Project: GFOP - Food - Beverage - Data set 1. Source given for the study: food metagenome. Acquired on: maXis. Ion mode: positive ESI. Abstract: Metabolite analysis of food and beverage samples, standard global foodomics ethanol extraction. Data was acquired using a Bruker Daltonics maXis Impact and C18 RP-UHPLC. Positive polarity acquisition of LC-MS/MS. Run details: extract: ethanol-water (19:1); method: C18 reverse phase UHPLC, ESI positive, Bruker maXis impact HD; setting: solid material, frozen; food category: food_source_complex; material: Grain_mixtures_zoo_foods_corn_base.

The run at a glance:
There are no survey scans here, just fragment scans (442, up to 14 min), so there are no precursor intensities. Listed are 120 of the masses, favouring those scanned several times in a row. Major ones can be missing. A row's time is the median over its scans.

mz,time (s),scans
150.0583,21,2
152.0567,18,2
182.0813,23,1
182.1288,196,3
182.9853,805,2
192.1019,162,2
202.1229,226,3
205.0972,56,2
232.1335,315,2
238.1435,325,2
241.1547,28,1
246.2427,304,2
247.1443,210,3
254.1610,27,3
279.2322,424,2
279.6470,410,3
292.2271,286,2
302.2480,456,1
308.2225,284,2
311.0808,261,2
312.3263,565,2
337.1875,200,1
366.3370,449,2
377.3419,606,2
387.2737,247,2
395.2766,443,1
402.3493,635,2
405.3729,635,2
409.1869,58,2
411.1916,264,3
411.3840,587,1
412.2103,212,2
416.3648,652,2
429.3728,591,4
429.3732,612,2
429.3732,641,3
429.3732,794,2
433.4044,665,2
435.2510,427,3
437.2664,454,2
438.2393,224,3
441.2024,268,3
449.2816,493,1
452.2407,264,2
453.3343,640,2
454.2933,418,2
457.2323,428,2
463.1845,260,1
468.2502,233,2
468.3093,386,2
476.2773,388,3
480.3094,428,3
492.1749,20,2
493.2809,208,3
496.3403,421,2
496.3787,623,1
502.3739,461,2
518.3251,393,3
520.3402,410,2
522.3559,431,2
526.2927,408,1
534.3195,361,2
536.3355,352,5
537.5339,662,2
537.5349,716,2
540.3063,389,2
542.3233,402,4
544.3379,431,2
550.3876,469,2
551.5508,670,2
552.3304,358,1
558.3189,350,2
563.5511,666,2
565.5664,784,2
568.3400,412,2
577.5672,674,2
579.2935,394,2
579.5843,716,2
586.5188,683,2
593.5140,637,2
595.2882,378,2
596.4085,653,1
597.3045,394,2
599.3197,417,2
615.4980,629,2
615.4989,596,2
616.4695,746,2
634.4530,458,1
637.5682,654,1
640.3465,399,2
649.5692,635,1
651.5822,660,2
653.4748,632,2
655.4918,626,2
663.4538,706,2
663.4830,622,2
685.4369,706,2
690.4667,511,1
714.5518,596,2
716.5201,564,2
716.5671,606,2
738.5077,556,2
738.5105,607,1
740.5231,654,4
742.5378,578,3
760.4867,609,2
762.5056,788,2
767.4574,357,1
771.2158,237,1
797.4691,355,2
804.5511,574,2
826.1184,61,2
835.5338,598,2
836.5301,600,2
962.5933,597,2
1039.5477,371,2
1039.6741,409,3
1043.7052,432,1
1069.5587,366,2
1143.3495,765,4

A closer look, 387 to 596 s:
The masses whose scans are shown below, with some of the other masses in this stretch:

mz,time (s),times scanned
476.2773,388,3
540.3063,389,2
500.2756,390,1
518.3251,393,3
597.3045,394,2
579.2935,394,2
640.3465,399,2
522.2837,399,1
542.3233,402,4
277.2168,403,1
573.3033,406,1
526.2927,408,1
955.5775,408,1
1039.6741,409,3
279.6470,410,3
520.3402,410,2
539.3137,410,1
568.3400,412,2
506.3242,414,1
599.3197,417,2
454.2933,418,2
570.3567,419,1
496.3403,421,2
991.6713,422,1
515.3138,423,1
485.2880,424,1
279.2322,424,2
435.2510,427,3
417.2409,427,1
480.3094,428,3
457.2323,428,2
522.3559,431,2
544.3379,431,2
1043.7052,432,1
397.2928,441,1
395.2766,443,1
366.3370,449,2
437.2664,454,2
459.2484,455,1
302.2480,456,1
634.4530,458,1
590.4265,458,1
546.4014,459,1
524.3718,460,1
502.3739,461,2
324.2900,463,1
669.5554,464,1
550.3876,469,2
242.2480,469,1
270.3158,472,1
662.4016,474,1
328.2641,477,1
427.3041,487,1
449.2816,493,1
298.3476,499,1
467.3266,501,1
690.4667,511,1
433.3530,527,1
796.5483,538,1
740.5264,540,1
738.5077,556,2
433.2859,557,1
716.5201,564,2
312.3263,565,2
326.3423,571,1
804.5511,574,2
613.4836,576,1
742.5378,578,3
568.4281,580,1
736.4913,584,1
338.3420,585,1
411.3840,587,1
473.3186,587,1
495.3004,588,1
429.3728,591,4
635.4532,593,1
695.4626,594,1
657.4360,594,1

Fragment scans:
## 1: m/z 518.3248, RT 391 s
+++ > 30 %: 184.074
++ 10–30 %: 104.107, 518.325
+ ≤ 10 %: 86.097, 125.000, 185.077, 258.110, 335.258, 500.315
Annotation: Fragments are those of a lysophosphatidylcholine. Mass fits LPC 18:3, C26H48NO7P, as [M+H]+. Double-bond position and branching are not determined.
Assigned peaks: 104.107: C5H14NO+; 125.000: C2H6O4P+; 184.074: C5H15NO4P+; 518.325: precursor

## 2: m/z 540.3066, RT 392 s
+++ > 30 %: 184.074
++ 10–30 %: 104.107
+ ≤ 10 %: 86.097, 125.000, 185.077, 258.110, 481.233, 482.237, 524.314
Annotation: Comes out with scan 1, and together they fit one molecule, C26H48NO7P, as [M+H]+ there and [M+Na]+ here. So this ion is probably C26H48NNaO7P+.
Assigned peaks: 104.107: C5H14NO+; 481.233: C23H39NaO7P+ (C3H9N lost)

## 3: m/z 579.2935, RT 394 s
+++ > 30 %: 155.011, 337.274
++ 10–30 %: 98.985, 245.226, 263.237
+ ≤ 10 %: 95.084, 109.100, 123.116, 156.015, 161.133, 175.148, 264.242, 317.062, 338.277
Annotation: Best ion formula, uncertain: C27H48O11P+. (p = 0.80). Likely class: Glycerophospholipids.
Assigned peaks: 98.985: H4O4P+; 123.116: C9H15+; 155.011: C3H8O5P+; 245.226: C18H29+; 263.237: C18H31O+; 317.062: C9H18O10P+; 337.274: C21H37O3+

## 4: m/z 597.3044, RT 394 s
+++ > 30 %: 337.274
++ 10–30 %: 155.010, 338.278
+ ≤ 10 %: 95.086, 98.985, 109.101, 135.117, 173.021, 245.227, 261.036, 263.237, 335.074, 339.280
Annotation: A weak lead: LPI 18:2, C27H49O12P, [M+H]+. (p = 0.67).
Assigned peaks: 98.985: H4O4P+; 155.010: C3H8O5P+; 173.021: C3H10O6P+; 261.036: C6H14O9P+; 263.237: C18H31O+; 337.274: C21H37O3+

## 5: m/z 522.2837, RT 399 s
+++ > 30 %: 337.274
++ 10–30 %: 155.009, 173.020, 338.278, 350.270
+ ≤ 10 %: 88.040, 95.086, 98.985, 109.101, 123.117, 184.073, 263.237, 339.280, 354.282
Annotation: Probably LPS 18:2, C24H44NO9P, as [M+H]+. (p = 0.72).
Assigned peaks: 88.040: C3H6NO2+; 98.985: H4O4P+; 173.020: C3H10O6P+; 263.237: C18H31O+; 337.274: C21H37O3+; 350.270: C21H36NO3+

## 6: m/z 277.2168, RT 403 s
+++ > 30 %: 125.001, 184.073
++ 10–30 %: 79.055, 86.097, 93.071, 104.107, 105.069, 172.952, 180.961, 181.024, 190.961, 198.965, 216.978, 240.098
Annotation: Low-mass fragments fit 105.069 C8H9+, 86.097 C5H12N+.

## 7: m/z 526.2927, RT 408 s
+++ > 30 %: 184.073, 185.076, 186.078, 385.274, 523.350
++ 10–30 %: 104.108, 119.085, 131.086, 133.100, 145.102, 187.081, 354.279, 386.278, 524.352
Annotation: Best ion formula, uncertain: C27H45NO7P+. (p = 0.77). Likely class: Glycerophospholipids. A better scan would help confirm this.
Assigned peaks: 104.108: C5H14NO+; 119.085: C9H11+; 131.086: C10H11+; 184.073: C5H15NO4P+; 354.279: C24H36NO+; 385.274: C25H37O3+

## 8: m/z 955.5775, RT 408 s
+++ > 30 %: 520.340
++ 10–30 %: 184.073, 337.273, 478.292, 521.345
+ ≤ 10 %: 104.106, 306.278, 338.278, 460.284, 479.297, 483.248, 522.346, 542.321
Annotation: Best ion formula, uncertain: C46H89N2O14P2+. A better scan would help confirm this. Much of the strong signal is not assigned to this ion.

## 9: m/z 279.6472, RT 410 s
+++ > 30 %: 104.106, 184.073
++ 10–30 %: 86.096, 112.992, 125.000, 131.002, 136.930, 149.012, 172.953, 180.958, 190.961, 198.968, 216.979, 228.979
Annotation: Not annotated.

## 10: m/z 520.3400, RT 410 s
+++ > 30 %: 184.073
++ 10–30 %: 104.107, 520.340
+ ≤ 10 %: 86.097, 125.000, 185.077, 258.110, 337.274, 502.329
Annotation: [M+H]+ of LPC 18:2, C26H50NO7P (rule-based lipid annotation).
Assigned peaks: 104.107: C5H14NO+; 125.000: C2H6O4P+; 184.073: C5H15NO4P+; 502.329: C26H49NO6P+ (H2O lost); 520.340: precursor

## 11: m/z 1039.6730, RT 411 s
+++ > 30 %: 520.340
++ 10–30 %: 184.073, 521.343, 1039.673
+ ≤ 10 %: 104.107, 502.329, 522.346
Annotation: Appears at about the same time as scan 10, and the two masses fit one molecule, C26H50NO7P, as [M+H]+ there and [2M+H]+ here. So this ion is probably C52H101N2O14P2+.

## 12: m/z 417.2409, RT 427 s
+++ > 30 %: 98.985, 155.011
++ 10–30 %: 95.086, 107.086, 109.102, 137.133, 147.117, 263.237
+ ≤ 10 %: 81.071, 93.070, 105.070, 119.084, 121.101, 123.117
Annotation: Best ion formula, uncertain: C21H38O6P+. (p = 0.64).
Structure candidates for C21H37O6P [M+H]+, most likely first: CPA(18:2(9Z,12Z)/0:0), CCCCCC=CCC=CCCCCCCCC(=O)OCC1COP(=O)(O)O1 43%; none of these 57%
Assigned peaks: 93.070: C7H9+; 95.086: C7H11+; 98.985: H4O4P+; 105.070: C8H9+; 107.086: C8H11+; 109.102: C8H13+; 121.101: C9H13+; 123.117: C9H15+; 137.133: C10H17+; 147.117: C11H15+; 155.011: C3H8O5P+; 263.237: C18H31O+

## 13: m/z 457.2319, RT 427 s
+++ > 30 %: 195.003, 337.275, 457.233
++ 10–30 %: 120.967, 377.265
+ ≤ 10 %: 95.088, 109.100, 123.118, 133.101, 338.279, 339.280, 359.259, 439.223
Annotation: Ion formula C21H39NaO7P+; adduct and structure open.

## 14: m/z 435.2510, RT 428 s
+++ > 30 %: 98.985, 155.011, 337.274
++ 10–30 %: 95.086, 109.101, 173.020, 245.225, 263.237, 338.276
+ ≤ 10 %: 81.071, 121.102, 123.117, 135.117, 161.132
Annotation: A weak lead: LPA 18:2, C21H39O7P, [M+H]+. (p = 0.58).
Assigned peaks: 95.086: C7H11+; 98.985: H4O4P+; 109.101: C8H13+; 121.102: C9H13+; 123.117: C9H15+; 135.117: C10H15+; 155.011: C3H8O5P+; 161.132: C12H17+; 173.020: C3H10O6P+; 245.225: C18H29+; 263.237: C18H31O+; 337.274: C21H37O3+ (H3PO4 lost)

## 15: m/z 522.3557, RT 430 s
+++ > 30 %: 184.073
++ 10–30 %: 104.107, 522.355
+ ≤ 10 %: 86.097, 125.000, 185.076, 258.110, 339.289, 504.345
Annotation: Fragments are those of a lysophosphatidylcholine. Mass fits LPC 18:1, C26H52NO7P, as [M+H]+. The chain is known only by its carbons and double bonds.
Assigned peaks: 104.107: C5H14NO+; 125.000: C2H6O4P+; 184.073: C5H15NO4P+; 339.289: C21H39O3+; 504.345: C26H51NO6P+ (H2O lost); 522.355: precursor

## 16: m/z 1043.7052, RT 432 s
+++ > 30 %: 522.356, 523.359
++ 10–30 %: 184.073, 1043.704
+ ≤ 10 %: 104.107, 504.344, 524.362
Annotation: Appears at about the same time as scan 15, and together they fit one molecule, C26H52NO7P, as [M+H]+ there and [2M+H]+ here. So this ion is probably C52H105N2O14P2+.

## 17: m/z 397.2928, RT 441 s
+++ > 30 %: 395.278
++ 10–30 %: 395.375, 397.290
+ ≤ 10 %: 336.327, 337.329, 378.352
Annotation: Ion formula C21H42NaO5+; adduct and structure open. This ion alone may not settle the call.

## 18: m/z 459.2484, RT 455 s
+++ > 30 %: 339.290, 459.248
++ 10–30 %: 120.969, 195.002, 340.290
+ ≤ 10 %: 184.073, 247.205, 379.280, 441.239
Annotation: Ion formula C21H41NaO7P+; adduct and structure open.

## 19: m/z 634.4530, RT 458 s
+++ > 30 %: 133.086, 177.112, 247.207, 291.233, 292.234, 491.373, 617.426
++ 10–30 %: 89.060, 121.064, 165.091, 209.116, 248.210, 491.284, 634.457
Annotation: Tentatively Nonoxynol-9, CCCCCCCCCc1ccc(OCCOCCOCCOCCOCCOCCOCCOCCOCCO)cc1 (C33H60O10, [M+NH4]+). (p = 0.53). Likely class: Phenol ethers.
Structure candidates for C33H60O10 [M+NH4]+, most likely first: Nonoxynol-9, CCCCCCCCCc1ccc(OCCOCCOCCOCCOCCOCCOCCOCCOCCO)cc1 53%; CCC(C)CCC(CC)c1ccc(OCCOCCOCCOCCOCCOCCOCCOCCOCCO)cc1 7%; CCC(C)CC(C)(CC)c1ccc(OCCOCCOCCOCCOCCOCCOCCOCCOCCO)cc1 6%; CCCCCCC(C)(C)c1ccc(OCCOCCOCCOCCOCCOCCOCCOCCOCCO)cc1 5%; none of these 29%
Assigned peaks: 89.060: C4H9O2+; 121.064: C8H9O+; 133.086: C6H13O3+; 165.091: C10H13O2+; 177.112: C8H17O4+; 291.233: C19H31O2+; 491.284: C24H43O10+; 491.373: C30H51O5+; 617.426: C33H61O10+ (NH3 lost); 634.457: precursor

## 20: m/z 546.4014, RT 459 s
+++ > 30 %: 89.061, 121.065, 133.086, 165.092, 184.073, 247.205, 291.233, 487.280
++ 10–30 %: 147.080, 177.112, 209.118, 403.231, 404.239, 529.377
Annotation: Ranked ion formulas (unconfirmed): C29H56NO8+ 0.60. If C29H56NO8+: fragment formulas: 403.231 C20H35O8+, 291.233 C19H31O2+, 247.205 C17H27O+, 209.118 C12H17O3+, 165.092 C10H13O2+, 147.080 C10H11O+, 121.065 C8H9O+.

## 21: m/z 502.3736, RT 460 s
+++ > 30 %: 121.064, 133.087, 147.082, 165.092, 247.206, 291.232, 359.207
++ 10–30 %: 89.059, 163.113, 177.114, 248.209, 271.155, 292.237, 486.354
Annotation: [M+NH4]+ of C27H48O7; a weak lead is CCCCCCCCCc1ccc(OCCOCCOCCOCCOCCOCCO)cc1 or something close to it. (p = 0.51). Likely class: Benzene and substituted derivatives.
Structure candidates for C27H48O7 [M+NH4]+, most likely first: CCCCCCCCCc1ccc(OCCOCCOCCOCCOCCOCCO)cc1 37%; CCCCCCC(C)(C)c1ccc(OCCOCCOCCOCCOCCOCCO)cc1 29%; CCC(C)CCC(CC)c1ccc(OCCOCCOCCOCCOCCOCCO)cc1 4%; none of these 30%
Assigned peaks: 121.064: C8H9O+; 165.092: C10H13O2+; 247.206: C17H27O+; 271.155: C14H23O5+; 359.207: C18H31O7+

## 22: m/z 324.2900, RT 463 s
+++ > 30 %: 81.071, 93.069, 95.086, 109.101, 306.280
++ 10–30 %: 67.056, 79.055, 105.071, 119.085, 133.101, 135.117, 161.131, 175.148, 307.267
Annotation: Likely formula C20H37NO2 ([M+H]+, ion C20H38NO2+). (p = 0.98).
Assigned peaks: 81.071: C6H9+; 93.069: C7H9+; 95.086: C7H11+; 105.071: C8H9+; 109.101: C8H13+; 119.085: C9H11+; 133.101: C10H13+; 135.117: C10H15+; 175.148: C13H19+; 306.280: C20H36NO+ (H2O lost)

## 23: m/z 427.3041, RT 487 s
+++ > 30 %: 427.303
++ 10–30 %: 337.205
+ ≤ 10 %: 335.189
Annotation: Ion formula C22H44NaO6+; adduct and structure open. This ion alone may not settle the call.

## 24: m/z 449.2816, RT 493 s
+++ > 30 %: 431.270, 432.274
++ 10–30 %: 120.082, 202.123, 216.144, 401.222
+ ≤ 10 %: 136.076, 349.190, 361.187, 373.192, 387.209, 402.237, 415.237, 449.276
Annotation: Mass differences fit H2O to 431.270. Low-mass fragments fit 136.076 C8H10NO+.

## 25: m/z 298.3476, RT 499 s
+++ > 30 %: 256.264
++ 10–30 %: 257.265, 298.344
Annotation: Best ion formula, uncertain: C20H44N+. Much of the strong signal is not assigned to this ion.

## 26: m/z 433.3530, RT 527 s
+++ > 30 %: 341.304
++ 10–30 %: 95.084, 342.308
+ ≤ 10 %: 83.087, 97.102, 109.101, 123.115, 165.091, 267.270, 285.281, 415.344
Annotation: [M+H]+ of C24H48O6; a weak lead is 3-(2,3-Dihydroxypropoxy)-2-hydroxypropyl stearate, CCCCCCCCCCCCCCCCCC(=O)OCC(O)COCC(O)CO or something close to it. (p = 0.56). Likely class: Glycerolipids.
Assigned peaks: 97.102: C7H13+; 109.101: C8H13+; 341.304: C21H41O3+ (C3H8O3 lost)

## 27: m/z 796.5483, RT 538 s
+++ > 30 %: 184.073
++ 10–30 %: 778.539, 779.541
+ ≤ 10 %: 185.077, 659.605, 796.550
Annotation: Probably PC 36:5;O, C44H78NO9P, as [M+H]+. (p = 0.88).
Assigned peaks: 184.073: C5H15NO4P+; 778.539: C44H77NO8P+ (H2O lost); 796.550: precursor

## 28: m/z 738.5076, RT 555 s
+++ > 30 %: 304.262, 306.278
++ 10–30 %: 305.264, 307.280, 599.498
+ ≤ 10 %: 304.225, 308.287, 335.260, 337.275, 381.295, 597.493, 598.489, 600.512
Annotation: Likely formula C41H72NO8P ([M+H]+, ion C41H73NO8P+). (p = 0.80). Likely class: Glycerophospholipids.
Assigned peaks: 304.262: C20H34NO+; 306.278: C20H36NO+; 337.275: C21H37O3+

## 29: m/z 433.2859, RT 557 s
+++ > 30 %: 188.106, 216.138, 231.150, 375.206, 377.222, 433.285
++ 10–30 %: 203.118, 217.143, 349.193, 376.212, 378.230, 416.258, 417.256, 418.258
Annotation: [M+H]+ of C28H36N2O2, probably CCOc1ccc2c(c1)C(C)=CC(C)(C)N2c1cc(OCC)cc2c1NC(C)(C)C=C2C. (p = 0.72). Likely class: Quinolines and derivatives.
Structure candidates for C28H36N2O2 [M+H]+, most likely first: CCOc1ccc2c(c1)C(C)=CC(C)(C)N2c1cc(OCC)cc2c1NC(C)(C)C=C2C 72%; none of these 28%
Assigned peaks: 188.106: C12H14NO+; 203.118: C12H15N2O+; 216.138: C14H18NO+; 231.150: C14H19N2O+; 349.193: C22H25N2O2+ (C6H12 lost); 375.206: C24H27N2O2+ (C4H10 lost); 377.222: C24H29N2O2+ (C4H8 lost); 378.230: C24H30N2O2+•; 416.258: C28H34NO2+ (NH3 lost); 433.285: precursor

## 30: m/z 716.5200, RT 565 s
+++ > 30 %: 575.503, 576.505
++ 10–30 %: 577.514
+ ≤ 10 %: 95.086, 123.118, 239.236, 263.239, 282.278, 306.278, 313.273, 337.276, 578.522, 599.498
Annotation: Level 3: PE 34:2 | C39H74NO8P | [M+H]+.
Assigned peaks: 239.236: C16H31O+; 306.278: C20H36NO+; 313.273: C19H37O3+; 575.503: C37H67O4+

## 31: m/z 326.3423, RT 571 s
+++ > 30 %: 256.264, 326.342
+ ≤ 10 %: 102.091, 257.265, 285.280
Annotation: Likely formula C21H43NO ([M+H]+, ion C21H44NO+). (p = 1.00). Likely class: Fatty Acyls.
Structure candidates for C21H43NO [M+H]+, most likely first: amylamine-C16:0, CCCCCCCCCCCCCCCC(=O)NCCCCC 16%; N-(3-methylbutyl)hexadecanamide, CCCCCCCCCCCCCCCC(=O)NCCC(C)C 10%; CCCCCCCCCCCCCCCC(=O)NCC(C)CC (in silico) 6%; none of these 68%
Assigned peaks: 102.091: C5H12NO+; 256.264: C16H34NO+ (C5H10 lost); 326.342: precursor

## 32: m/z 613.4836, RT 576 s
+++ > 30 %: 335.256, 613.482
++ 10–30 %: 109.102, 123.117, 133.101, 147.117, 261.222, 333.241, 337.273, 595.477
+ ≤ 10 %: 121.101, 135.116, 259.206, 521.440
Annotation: Ion formula C39H65O5+; adduct and structure open. (p = 1.00). Likely class: Glycerolipids.
Assigned peaks: 109.102: C8H13+; 121.101: C9H13+; 123.117: C9H15+; 133.101: C10H13+; 135.116: C10H15+; 147.117: C11H15+; 259.206: C18H27O+; 261.222: C18H29O+; 333.241: C21H33O3+; 337.273: C21H37O3+; 613.482: precursor

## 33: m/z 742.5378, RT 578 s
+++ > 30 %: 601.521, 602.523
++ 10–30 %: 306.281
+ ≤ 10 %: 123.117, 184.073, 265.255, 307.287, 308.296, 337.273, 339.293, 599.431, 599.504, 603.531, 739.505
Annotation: Level 3: PE 36:3 | C41H76NO8P | [M+H]+.
Assigned peaks: 308.296: C20H38NO+; 599.504: C39H67O4+; 601.521: C39H69O4+

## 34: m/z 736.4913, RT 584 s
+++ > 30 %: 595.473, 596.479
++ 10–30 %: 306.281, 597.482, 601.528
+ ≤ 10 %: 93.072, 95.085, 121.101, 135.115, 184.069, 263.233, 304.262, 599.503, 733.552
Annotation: Ion formula C41H71NO8P+; adduct and structure open. (p = 0.99). Likely class: Glycerophospholipids.
Assigned peaks: 95.085: C7H11+; 121.101: C9H13+; 595.473: C39H63O4+; 599.503: C39H67O4+

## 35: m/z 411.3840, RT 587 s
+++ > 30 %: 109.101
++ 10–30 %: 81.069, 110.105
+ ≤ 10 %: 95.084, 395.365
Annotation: Best ion formula, uncertain: C26H51O3+. A better scan would help confirm this. (p = 0.87).
Structure candidates for C26H50O3 [M+H]+, most likely first: 4-(oxolan-2-yl)butan-2-yl octadecanoate, CCCCCCCCCCCCCCCCCC(=O)OC(C)CCC1CCCO1 15%; 6-(oxiran-2-yl)hexyl octadecanoate, CCCCCCCCCCCCCCCCCC(=O)OCCCCCCC1CO1 6%; octyl (Z,12R)-12-hydroxyoctadec-9-enoate, CCCCCCCCOC(=O)CCCCCCCC=CCC(O)CCCCCC 5%; none of these 74%
Assigned peaks: 81.069: C6H9+; 109.101: C8H13+

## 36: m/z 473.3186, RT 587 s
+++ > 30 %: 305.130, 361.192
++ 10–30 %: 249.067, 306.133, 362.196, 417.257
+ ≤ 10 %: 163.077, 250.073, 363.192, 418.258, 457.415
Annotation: Likely formula C29H45O3P ([M+H]+, ion C29H46O3P+). (p = 0.94). Likely class: Benzene and substituted derivatives.
Structure candidates for C29H45O3P [M+H]+, most likely first: CC(C)(C)c1ccc(OP(C)(=O)Oc2ccc(C(C)(C)C)cc2C(C)(C)C)c(C(C)(C)C)c1 25%; bis(2,4-ditert-butylphenyl) methyl phosphite, COP(Oc1ccc(C(C)(C)C)cc1C(C)(C)C)Oc1ccc(C(C)(C)C)cc1C(C)(C)C 14%; Cc1cc(C(C)(C)C)c(OP(O)Oc2ccc(C(C)(C)C)cc2C(C)(C)C)c(C(C)(C)C)c1 11%; none of these 50%
Assigned peaks: 249.067: C13H14O3P+; 305.130: C17H22O3P+; 361.192: C21H30O3P+; 417.257: C25H38O3P+ (C4H8 lost)

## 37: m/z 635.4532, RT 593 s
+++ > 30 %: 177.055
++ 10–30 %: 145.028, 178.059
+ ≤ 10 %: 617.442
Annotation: [M+H]+ of C37H62O8; a weak lead is COc1cc(C=CC(=O)OCCCCCCCCCCCCCCCCCCCCCCCC(=O)OCC(O)CO)ccc1O or something close to it. (p = 0.52). Likely class: Cinnamic acids and derivatives.
Structure candidates for C37H62O8 [M+H]+, most likely first: COc1cc(C=CC(=O)OCCCCCCCCCCCCCCCCCCCCCCCC(=O)OCC(O)CO)ccc1O 24%; COc1cc(C=CC(=O)OCC(O)COC(=O)CCCCCCCCCCCCCCCCCCCCCCCO)ccc1O (in silico) 3%; none of these 73%
Assigned peaks: 145.028: C9H5O2+; 177.055: C10H9O3+

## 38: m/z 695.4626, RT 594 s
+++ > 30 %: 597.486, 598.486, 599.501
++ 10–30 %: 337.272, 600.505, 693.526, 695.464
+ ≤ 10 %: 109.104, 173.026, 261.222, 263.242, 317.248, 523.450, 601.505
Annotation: Likely formula C39H67O8P ([M+H]+, ion C39H68O8P+).

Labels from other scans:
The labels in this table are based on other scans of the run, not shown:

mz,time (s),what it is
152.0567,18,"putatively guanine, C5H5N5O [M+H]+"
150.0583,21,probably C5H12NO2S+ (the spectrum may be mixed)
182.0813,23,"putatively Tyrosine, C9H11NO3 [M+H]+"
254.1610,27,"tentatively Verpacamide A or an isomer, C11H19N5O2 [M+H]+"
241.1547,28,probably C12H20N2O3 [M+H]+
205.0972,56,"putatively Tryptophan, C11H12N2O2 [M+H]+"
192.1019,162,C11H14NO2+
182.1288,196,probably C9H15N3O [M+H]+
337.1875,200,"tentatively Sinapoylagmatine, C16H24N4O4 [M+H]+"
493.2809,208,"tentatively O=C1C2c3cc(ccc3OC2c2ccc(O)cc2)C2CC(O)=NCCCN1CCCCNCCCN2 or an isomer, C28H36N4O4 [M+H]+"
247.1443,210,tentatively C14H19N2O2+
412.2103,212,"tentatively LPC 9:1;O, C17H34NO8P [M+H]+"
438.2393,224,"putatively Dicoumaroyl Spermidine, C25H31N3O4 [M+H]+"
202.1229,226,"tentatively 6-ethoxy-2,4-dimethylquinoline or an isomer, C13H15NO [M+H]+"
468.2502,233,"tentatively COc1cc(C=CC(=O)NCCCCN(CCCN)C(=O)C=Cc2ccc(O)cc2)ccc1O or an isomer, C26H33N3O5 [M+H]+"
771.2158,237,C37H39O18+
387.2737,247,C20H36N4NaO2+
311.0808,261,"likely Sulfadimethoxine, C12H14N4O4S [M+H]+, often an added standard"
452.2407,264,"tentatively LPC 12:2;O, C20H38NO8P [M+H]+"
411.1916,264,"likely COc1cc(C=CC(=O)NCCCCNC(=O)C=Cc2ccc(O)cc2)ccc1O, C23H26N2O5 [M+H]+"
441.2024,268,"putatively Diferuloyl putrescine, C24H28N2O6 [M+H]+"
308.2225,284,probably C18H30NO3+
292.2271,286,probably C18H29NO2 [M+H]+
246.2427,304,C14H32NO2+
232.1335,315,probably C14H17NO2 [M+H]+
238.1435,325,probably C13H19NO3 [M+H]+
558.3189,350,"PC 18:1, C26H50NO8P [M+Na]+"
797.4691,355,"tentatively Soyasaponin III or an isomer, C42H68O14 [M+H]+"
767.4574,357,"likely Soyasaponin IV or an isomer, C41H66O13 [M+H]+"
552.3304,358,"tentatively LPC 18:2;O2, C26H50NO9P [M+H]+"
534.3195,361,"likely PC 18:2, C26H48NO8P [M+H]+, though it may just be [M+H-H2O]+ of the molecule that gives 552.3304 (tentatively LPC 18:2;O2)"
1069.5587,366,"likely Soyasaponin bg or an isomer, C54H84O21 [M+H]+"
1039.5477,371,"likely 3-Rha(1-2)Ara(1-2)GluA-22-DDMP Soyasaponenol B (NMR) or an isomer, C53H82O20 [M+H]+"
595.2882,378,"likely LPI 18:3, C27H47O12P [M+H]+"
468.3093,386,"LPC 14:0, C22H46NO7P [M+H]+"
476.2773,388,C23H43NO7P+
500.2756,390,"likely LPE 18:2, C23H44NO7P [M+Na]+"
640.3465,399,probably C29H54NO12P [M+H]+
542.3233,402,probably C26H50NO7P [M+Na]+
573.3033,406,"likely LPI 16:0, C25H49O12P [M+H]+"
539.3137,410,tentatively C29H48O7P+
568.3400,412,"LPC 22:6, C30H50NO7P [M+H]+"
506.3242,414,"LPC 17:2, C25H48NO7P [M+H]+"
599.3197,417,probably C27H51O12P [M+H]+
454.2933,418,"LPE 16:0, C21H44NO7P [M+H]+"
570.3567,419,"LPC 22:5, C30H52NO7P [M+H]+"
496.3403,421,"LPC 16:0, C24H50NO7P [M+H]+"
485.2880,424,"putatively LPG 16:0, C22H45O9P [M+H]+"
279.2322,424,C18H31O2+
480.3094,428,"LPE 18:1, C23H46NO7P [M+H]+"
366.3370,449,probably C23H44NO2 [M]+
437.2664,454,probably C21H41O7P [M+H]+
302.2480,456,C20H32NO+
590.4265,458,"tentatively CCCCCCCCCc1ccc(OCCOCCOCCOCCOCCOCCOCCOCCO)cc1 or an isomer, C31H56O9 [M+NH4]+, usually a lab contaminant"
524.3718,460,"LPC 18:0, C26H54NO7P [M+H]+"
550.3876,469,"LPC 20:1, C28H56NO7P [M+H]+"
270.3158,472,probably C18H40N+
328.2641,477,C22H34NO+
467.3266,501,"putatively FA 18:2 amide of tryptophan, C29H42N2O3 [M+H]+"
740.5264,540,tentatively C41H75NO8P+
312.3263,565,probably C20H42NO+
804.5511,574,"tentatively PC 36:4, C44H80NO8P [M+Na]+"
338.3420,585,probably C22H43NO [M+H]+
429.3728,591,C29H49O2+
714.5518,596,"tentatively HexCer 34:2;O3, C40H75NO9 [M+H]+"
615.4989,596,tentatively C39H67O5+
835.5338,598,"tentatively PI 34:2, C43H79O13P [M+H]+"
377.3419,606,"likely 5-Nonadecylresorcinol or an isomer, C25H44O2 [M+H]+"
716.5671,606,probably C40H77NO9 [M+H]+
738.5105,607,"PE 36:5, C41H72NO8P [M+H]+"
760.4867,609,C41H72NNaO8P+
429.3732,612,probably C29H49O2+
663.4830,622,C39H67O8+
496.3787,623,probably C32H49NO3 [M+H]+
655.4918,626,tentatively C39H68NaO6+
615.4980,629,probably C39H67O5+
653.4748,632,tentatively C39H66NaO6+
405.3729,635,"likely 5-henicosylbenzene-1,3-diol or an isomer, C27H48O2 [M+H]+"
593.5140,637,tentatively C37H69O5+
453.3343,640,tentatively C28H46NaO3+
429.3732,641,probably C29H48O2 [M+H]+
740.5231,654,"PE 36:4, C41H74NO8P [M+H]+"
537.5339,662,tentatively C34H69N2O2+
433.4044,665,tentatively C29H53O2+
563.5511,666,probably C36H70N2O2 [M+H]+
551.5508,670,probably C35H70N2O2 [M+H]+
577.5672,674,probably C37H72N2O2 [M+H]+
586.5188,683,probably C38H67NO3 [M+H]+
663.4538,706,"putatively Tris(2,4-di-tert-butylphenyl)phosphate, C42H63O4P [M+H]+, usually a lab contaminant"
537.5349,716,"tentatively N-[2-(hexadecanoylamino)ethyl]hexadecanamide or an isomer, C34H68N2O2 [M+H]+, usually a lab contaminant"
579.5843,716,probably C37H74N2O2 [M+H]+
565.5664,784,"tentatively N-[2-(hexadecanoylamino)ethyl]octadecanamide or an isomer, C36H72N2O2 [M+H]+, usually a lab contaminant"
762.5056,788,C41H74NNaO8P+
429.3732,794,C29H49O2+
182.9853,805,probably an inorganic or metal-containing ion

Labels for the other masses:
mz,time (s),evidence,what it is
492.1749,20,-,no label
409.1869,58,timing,probably [2M+H]+ of the molecule that gives 205.0972 (putatively Tryptophan)
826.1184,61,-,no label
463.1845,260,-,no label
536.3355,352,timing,probably [M+H]+ of the molecule that gives 558.3189 (PC 18:1)
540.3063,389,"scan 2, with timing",probably [M+Na]+ of the molecule that gives 518.3251 (LPC 18:3)
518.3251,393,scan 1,"LPC 18:3, C26H48NO7P [M+H]+"
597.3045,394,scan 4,"tentatively LPI 18:2, C27H49O12P [M+H]+"
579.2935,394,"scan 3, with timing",probably [M+H-H2O]+ of the molecule that gives 597.3045 (tentatively LPI 18:2)
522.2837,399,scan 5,"likely LPS 18:2, C24H44NO9P [M+H]+"
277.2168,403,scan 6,no label
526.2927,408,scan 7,tentatively C27H45NO7P+
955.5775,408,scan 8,tentatively C46H89N2O14P2+ (the spectrum may be mixed)
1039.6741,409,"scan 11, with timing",probably [2M+H]+ of the molecule that gives 520.3402 (LPC 18:2)
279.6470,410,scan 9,no label
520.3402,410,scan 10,"LPC 18:2, C26H50NO7P [M+H]+"
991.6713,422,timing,probably [2M+H]+ of the molecule that gives 496.3403 (LPC 16:0)
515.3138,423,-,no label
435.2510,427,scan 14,"tentatively LPA 18:2, C21H39O7P [M+H]+"
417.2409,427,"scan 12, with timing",probably [M+H-H2O]+ of the molecule that gives 435.2510 (tentatively LPA 18:2)
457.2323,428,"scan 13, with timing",probably [M+Na]+ of the molecule that gives 435.2510 (tentatively LPA 18:2)
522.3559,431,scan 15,"LPC 18:1, C26H52NO7P [M+H]+"
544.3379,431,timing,probably [M+Na]+ of the molecule that gives 522.3559 (LPC 18:1)
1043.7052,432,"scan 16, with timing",probably [2M+H]+ of the molecule that gives 522.3559 (LPC 18:1)
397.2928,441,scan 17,probably C21H42NaO5+
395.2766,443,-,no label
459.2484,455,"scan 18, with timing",probably [M+Na]+ of the molecule that gives 437.2664 (C21H41O7P)
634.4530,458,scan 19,"tentatively Nonoxynol-9, C33H60O10 [M+NH4]+, usually a lab contaminant"
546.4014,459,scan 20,no label
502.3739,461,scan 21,"tentatively CCCCCCCCCc1ccc(OCCOCCOCCOCCOCCOCCO)cc1 or an isomer, C27H48O7 [M+NH4]+, usually a lab contaminant"
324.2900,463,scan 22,probably C20H37NO2 [M+H]+
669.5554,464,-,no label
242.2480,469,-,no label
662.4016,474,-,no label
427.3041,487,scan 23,probably C22H44NaO6+
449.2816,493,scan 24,no label
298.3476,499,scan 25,tentatively C20H44N+ (the spectrum may be mixed)
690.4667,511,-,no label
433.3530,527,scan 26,"tentatively 3-(2,3-Dihydroxypropoxy)-2-hydroxypropyl stearate or an isomer, C24H48O6 [M+H]+, usually a lab contaminant"
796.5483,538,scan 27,"likely PC 36:5;O, C44H78NO9P [M+H]+"
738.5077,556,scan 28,probably C41H72NO8P [M+H]+
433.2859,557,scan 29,"likely CCOc1ccc2c(c1)C(C)=CC(C)(C)N2c1cc(OCC)cc2c1NC(C)(C)C=C2C, C28H36N2O2 [M+H]+, usually a lab contaminant"
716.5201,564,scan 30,"PE 34:2, C39H74NO8P [M+H]+"
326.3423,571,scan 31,probably C21H43NO [M+H]+
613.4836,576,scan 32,C39H65O5+
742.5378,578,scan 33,"PE 36:3, C41H76NO8P [M+H]+"
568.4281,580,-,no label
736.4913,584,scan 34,C41H71NO8P+
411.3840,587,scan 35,tentatively C26H51O3+
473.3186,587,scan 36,probably C29H45O3P [M+H]+
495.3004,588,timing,probably [M+Na]+ of the molecule that gives 473.3186 (C29H45O3P)
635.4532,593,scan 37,"tentatively COc1cc(C=CC(=O)OCCCCCCCCCCCCCCCCCCCCCCCC(=O)OCC(O)CO)ccc1O or an isomer, C37H62O8 [M+H]+"
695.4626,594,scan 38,probably C39H67O8P [M+H]+
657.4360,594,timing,probably [M+Na]+ of the molecule that gives 635.4532 (C37H62O8)
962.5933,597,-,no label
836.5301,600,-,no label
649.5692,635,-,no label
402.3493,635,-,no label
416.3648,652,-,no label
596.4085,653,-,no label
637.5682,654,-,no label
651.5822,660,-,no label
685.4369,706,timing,"probably [M+Na]+ of the molecule that gives 663.4538 (putatively Tris(2,4-di-tert-butylphenyl)phosphate), usually a lab contaminant"
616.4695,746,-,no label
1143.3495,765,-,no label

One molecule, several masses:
- At 56 s, 2 masses probably come from one molecule, putatively Tryptophan (C11H12N2O2): 205.0972 [M+H]+ and 409.1869 [2M+H]+.
- At 350 s, 2 masses probably come from one molecule, PC 18:1 (C26H50NO8P): 558.3189 [M+Na]+ and 536.3355 [M+H]+.
- At 393 s, 2 masses probably come from one molecule, LPC 18:3 (C26H48NO7P): 518.3251 [M+H]+ and 540.3063 [M+Na]+.
- At 394 s, 2 masses probably come from one molecule, tentatively LPI 18:2 (C27H49O12P): 597.3045 [M+H]+ and 579.2935 [M+H-H2O]+.
- At 410 s, 2 masses probably come from one molecule, LPC 18:2 (C26H50NO7P): 520.3402 [M+H]+ and 1039.6741 [2M+H]+.
- At 421 s, 2 masses probably come from one molecule, LPC 16:0 (C24H50NO7P): 496.3403 [M+H]+ and 991.6713 [2M+H]+.
- At 427 s, 3 masses probably come from one molecule, tentatively LPA 18:2 (C21H39O7P): 435.2510 [M+H]+, 457.2323 [M+Na]+ and 417.2409 [M+H-H2O]+.
- At 431 s, 3 masses probably come from one molecule, LPC 18:1 (C26H52NO7P): 522.3559 [M+H]+, 544.3379 [M+Na]+ and 1043.7052 [2M+H]+.
- At 454 s, 2 masses probably come from one molecule, C21H41O7P: 437.2664 [M+H]+ and 459.2484 [M+Na]+.
- At 587 s, 2 masses probably come from one molecule, C29H45O3P: 473.3186 [M+H]+ and 495.3004 [M+Na]+.
- At 593 s, 2 masses probably come from one molecule, tentatively COc1cc(C=CC(=O)OCCCCCCCCCCCCCCCCCCCCCCCC(=O)OCC(O)CO)ccc1O or an isomer (C37H62O8): 635.4532 [M+H]+ and 657.4360 [M+Na]+.
- At 706 s, 2 masses probably come from one molecule, putatively Tris(2,4-di-tert-butylphenyl)phosphate (C42H63O4P), usually a lab contaminant: 663.4538 [M+H]+ and 685.4369 [M+Na]+.